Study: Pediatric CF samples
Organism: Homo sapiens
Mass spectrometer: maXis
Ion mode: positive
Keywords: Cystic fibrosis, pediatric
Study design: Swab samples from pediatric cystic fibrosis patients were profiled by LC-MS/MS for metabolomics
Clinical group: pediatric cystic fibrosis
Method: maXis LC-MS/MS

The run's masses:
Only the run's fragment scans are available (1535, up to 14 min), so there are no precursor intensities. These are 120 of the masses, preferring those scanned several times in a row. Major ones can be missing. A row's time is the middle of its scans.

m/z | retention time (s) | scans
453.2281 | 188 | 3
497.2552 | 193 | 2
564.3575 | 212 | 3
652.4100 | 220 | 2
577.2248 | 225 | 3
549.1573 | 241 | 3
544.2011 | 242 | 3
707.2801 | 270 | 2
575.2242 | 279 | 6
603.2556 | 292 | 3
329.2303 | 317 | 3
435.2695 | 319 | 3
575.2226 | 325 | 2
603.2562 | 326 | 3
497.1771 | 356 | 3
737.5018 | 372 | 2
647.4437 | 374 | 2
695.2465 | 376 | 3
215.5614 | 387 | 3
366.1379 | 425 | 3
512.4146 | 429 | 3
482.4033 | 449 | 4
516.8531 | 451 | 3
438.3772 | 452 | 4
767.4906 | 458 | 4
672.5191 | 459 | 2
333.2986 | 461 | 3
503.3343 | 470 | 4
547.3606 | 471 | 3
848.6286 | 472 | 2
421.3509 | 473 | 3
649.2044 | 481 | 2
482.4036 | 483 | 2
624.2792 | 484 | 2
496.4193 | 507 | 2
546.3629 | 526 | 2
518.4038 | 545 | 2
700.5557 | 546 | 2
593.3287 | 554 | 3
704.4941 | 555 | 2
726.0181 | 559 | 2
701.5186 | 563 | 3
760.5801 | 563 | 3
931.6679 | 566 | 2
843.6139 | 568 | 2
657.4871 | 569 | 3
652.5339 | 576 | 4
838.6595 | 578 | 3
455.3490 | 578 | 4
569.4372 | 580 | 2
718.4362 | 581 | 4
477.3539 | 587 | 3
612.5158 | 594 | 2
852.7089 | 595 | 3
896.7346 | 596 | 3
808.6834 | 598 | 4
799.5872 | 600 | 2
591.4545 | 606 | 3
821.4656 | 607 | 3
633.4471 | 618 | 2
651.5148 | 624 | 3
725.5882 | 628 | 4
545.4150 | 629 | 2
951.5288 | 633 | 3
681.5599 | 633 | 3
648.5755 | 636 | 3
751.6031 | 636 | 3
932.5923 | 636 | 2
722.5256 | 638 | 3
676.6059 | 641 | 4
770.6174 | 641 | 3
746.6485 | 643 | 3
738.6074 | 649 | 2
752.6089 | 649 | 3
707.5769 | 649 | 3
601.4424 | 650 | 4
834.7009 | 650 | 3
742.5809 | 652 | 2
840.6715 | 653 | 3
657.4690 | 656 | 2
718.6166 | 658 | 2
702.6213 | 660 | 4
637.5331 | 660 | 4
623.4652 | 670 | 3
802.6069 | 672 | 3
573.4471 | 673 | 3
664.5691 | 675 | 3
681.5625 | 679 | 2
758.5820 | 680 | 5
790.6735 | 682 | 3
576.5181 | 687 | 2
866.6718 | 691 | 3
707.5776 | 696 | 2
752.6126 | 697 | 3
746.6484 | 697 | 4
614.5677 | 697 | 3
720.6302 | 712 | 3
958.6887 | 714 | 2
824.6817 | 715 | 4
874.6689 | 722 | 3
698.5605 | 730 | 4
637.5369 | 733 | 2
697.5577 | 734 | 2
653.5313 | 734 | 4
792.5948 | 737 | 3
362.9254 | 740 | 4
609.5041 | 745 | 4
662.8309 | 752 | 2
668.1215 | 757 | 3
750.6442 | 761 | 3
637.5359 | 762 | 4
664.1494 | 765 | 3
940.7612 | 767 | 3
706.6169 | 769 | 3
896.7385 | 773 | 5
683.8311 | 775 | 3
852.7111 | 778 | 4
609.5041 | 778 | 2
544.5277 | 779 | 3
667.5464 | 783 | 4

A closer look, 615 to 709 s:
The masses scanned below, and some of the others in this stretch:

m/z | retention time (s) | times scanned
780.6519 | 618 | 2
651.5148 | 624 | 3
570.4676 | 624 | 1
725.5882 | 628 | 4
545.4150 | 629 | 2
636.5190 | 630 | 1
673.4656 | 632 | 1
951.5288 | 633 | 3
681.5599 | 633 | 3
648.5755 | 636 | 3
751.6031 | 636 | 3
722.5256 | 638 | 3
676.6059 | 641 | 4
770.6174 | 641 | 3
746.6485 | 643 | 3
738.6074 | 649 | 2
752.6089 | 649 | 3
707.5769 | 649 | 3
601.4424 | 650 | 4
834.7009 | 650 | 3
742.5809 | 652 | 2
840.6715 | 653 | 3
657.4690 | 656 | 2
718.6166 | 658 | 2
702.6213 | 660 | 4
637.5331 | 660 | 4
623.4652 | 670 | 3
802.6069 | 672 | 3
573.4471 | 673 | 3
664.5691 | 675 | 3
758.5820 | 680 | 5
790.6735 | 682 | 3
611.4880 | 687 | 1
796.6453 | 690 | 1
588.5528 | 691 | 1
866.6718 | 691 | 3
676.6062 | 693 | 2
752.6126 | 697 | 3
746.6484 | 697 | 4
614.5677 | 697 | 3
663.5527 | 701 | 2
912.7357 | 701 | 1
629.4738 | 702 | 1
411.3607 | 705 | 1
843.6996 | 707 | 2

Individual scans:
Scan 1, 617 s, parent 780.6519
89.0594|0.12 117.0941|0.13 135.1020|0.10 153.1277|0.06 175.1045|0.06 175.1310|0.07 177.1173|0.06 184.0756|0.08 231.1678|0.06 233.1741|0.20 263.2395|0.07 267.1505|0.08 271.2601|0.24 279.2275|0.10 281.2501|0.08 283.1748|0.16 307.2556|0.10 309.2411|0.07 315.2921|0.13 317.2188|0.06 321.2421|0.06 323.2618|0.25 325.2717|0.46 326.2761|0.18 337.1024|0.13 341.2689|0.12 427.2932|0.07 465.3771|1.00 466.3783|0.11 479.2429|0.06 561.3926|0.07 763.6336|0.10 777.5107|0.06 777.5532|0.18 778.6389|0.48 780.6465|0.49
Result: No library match. No formula scored well. Low-mass fragments fit 153.1277 C10H17O+, 89.0594 C4H9O2+.

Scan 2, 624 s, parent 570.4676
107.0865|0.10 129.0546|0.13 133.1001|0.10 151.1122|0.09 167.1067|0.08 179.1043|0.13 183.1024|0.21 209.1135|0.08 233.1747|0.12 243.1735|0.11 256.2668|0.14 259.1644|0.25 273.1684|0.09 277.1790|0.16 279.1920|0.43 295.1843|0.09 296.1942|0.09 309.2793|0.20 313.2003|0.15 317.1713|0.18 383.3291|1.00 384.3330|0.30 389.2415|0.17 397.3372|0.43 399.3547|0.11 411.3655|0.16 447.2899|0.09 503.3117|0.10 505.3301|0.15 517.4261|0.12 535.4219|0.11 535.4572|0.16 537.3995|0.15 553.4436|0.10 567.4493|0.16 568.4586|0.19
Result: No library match. No formula scored well. Low-mass fragments fit 167.1067 C10H15O2+, 133.1001 C10H13+, 129.0546 C6H9O3+.

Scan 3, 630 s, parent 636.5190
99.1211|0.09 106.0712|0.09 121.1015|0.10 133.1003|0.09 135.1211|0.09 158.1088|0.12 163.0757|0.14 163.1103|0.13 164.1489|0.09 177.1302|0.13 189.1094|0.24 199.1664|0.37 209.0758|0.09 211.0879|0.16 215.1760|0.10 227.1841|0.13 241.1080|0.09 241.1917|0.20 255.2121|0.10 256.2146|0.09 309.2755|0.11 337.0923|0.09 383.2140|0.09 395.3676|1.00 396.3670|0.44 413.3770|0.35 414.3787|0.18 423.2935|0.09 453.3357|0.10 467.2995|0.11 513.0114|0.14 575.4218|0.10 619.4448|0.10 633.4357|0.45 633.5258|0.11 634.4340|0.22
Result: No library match. No formula scored well. Low-mass fragments fit 133.1003 C10H13+, 121.1015 C9H13+.

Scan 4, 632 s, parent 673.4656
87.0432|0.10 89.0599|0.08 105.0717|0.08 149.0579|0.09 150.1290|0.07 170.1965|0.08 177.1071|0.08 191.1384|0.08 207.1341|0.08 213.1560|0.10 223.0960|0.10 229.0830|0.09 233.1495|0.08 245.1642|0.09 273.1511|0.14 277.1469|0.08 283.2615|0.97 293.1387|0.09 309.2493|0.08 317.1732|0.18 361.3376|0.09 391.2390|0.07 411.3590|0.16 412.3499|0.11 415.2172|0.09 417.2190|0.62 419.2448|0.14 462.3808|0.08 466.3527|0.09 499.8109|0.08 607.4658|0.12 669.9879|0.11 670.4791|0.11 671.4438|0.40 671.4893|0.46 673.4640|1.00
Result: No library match. No formula scored well. Low-mass fragments fit 89.0599 C4H9O2+, 87.0432 C4H7O2+.

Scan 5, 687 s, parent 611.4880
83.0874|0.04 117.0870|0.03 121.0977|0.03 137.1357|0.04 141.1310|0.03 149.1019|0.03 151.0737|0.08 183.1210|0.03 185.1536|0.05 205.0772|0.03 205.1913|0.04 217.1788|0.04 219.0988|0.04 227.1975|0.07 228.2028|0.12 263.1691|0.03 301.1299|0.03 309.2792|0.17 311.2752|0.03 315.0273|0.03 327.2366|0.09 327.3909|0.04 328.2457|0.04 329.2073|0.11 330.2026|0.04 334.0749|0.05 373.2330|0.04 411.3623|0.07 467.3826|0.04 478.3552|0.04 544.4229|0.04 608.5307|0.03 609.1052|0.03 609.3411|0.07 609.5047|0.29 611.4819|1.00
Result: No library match. No formula scored well.

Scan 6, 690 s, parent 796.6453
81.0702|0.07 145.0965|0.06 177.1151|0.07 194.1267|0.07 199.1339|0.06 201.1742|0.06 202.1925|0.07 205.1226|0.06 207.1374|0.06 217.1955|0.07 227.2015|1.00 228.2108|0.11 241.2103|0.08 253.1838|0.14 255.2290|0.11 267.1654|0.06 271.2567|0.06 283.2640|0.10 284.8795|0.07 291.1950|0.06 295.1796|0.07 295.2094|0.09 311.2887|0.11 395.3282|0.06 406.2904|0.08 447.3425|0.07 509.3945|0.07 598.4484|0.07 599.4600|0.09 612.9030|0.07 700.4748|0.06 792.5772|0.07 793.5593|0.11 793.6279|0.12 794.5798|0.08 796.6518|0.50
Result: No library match. No formula scored well. Low-mass fragments fit 145.0965 C6H13N2O2+, 81.0702 C6H9+.

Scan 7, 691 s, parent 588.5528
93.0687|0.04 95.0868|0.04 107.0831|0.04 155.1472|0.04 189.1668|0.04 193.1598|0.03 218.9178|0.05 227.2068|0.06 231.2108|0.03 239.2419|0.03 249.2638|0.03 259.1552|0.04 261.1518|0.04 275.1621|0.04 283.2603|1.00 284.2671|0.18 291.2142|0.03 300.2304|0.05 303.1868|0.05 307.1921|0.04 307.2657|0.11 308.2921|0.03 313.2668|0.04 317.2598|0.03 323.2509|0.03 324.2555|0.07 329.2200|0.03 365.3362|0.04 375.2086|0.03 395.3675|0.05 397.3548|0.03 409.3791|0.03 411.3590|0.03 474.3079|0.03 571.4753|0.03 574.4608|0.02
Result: Tentative composition C35H74NO5+. This scan alone may not settle the call. Some main peaks are unassigned, so the spectrum may be mixed.

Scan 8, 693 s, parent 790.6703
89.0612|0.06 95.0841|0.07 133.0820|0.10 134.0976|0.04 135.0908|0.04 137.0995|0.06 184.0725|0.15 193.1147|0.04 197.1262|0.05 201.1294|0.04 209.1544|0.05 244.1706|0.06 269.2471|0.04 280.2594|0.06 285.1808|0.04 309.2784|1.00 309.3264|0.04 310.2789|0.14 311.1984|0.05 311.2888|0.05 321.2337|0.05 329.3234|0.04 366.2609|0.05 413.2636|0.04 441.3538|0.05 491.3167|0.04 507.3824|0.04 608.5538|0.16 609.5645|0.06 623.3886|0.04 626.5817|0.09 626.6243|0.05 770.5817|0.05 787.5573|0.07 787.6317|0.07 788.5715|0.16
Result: Tentative composition C45H92NO9+. This scan alone may not settle the call. Estimated probability 0.68.
Ranked candidates for C45H88O9 [M+NH4]+: CCCCCCCCC=CCCCCCCCC(=O)OCCOCCOCCOCCOCCOCCOCCOCCCCCCCCCCCCC (in silico) 13% | none of these 87%
Annotated peaks: 269.2471 = C17H33O2+ | 309.2784 = C20H37O2+ | 311.1984 = C21H27O2+ | 626.6243 = C43H80NO+

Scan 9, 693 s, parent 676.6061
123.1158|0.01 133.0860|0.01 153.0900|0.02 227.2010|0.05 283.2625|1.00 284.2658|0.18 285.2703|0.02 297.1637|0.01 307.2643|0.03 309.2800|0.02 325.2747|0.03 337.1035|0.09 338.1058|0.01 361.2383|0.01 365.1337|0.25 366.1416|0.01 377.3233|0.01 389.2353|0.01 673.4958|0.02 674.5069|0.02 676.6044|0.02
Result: Likely CCCCCCCCCCCCCCCC(=O)OCCOCCOCCOCCOCCOCCCCCCCCCCCCC or a close isomer (C39H78O7, [M+NH4]+). Estimated probability 0.72.
Annotated peaks: 227.2010 = C14H27O2+ | 283.2625 = C18H35O2+ | 676.6044 = precursor

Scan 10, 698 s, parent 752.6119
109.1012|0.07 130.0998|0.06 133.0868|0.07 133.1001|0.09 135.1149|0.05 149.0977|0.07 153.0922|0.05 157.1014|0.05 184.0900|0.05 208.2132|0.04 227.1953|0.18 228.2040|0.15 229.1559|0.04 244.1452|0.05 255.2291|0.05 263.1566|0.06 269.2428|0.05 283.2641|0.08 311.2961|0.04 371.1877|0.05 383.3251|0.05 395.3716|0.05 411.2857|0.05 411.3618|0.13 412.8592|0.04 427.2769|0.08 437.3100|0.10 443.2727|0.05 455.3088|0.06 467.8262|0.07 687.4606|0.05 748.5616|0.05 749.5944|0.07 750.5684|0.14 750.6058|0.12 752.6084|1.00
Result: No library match. No formula scored well. Low-mass fragments fit 157.1014 C12H13+, 133.1001 C10H13+, 109.1012 C8H13+.

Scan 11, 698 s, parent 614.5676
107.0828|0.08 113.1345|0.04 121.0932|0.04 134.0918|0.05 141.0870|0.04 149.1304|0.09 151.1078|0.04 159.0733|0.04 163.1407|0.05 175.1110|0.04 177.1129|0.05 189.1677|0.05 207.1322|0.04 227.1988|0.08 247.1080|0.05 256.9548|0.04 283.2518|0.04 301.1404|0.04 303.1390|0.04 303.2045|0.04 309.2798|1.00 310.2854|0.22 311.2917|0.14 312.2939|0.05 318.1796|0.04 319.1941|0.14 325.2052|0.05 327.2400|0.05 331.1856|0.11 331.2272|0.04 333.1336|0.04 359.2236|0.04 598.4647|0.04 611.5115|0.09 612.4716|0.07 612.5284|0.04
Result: Tentative composition C37H76NO5+. This scan alone may not settle the call.

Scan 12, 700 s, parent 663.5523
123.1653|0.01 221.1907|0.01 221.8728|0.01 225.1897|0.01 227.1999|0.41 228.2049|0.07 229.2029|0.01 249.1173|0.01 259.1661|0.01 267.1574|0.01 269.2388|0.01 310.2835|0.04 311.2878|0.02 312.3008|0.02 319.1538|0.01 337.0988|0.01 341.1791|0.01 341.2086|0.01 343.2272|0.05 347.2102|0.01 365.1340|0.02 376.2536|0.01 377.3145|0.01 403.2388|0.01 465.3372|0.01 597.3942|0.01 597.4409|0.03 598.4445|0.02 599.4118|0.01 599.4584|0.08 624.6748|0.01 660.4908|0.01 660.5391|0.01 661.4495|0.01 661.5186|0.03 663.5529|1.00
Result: Tentative composition C41H75O6+. This scan alone may not settle the call. Estimated probability 0.81.
Annotated peaks: 227.1999 = C14H27O2+ | 343.2272 = C22H31O3+ | 663.5529 = precursor

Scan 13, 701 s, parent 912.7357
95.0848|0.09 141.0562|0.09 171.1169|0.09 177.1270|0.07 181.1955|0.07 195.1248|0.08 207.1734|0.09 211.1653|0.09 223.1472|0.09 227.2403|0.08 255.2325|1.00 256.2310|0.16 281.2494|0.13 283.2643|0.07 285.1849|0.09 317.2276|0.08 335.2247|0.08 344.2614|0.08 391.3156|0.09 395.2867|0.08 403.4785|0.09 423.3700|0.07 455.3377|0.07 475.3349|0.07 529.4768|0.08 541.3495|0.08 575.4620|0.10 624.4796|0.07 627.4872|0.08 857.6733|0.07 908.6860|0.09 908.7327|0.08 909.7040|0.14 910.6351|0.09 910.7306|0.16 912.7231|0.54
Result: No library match. No formula scored well. Low-mass fragments fit 171.1169 C13H15+, 95.0848 C7H11+.

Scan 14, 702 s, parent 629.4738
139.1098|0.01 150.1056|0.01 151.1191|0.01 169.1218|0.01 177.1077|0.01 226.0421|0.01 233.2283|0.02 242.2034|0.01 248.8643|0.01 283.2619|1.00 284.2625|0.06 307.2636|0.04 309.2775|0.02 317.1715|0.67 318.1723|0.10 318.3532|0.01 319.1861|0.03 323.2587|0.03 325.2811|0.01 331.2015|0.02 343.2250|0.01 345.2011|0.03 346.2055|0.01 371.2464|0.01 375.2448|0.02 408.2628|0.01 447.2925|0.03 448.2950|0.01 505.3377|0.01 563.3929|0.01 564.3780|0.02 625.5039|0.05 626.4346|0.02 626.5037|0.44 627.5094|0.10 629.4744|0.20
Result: Tentative composition C39H65O6+. This scan alone may not settle the call. Some main peaks are unassigned, so the spectrum may be mixed.

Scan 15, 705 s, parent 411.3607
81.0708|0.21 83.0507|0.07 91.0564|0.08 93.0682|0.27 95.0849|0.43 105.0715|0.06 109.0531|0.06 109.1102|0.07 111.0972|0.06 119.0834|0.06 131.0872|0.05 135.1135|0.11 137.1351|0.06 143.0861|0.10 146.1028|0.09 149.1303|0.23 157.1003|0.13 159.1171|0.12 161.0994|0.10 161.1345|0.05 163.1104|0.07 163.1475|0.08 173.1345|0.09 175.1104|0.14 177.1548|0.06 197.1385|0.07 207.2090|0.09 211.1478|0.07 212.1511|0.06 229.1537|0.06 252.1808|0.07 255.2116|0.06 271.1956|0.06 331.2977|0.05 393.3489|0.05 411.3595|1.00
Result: Ion formula C29H47O+; adduct and structure open.

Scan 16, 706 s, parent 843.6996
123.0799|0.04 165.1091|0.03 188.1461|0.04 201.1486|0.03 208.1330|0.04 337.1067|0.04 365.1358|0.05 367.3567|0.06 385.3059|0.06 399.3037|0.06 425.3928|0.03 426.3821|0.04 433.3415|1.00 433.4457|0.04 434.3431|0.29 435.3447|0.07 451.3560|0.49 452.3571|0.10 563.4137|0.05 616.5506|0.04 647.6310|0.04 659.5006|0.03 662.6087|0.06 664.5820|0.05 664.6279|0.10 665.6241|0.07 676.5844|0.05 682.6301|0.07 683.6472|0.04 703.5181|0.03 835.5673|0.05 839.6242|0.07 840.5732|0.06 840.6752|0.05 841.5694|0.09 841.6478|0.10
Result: Tentative composition C58H92NaO2+. Estimated probability 0.85.
Annotated peaks: 123.0799 = C8H11O+ | 367.3567 = C24H47O2+ | 385.3059 = C24H42NaO2+ | 399.3037 = C30H39+ | 433.3415 = C29H46NaO+ | 451.3560 = C31H47O2+ | 665.6241 = C46H81O2+

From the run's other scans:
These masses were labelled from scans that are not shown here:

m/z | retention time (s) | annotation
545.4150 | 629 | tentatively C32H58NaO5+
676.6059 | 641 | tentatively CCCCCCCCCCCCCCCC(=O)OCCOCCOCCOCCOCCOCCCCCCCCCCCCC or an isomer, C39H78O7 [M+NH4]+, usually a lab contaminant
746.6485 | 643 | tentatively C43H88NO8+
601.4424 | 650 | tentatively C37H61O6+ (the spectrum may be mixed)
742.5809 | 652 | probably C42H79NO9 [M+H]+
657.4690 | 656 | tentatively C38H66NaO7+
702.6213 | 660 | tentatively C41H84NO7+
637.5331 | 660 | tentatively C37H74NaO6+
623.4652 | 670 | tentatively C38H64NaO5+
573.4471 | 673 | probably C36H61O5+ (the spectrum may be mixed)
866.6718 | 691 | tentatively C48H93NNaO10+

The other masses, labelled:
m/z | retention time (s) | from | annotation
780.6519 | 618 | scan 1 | no label
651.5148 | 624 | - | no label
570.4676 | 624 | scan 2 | no label
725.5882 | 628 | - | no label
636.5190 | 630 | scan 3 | no label
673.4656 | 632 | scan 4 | no label
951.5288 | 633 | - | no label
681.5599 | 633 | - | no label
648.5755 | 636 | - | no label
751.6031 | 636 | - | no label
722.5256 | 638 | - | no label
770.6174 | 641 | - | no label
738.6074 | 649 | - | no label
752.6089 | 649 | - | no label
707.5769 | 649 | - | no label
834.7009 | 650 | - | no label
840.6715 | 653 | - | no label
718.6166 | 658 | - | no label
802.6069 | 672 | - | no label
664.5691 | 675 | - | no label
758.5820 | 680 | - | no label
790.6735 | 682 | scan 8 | tentatively C45H92NO9+
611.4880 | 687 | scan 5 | no label
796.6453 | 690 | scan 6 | no label
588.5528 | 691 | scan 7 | tentatively C35H74NO5+ (the spectrum may be mixed), in a PEG-type series, so probably a contaminant
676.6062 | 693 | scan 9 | likely CCCCCCCCCCCCCCCC(=O)OCCOCCOCCOCCOCCOCCCCCCCCCCCCC or an isomer, C39H78O7 [M+NH4]+, usually a lab contaminant
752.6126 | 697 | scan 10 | no label
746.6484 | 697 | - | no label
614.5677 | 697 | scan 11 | tentatively C37H76NO5+
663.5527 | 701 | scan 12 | tentatively C41H75O6+
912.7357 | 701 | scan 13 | no label
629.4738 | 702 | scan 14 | tentatively C39H65O6+ (the spectrum may be mixed)
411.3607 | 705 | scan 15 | probably C29H47O+
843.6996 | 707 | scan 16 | tentatively C58H92NaO2+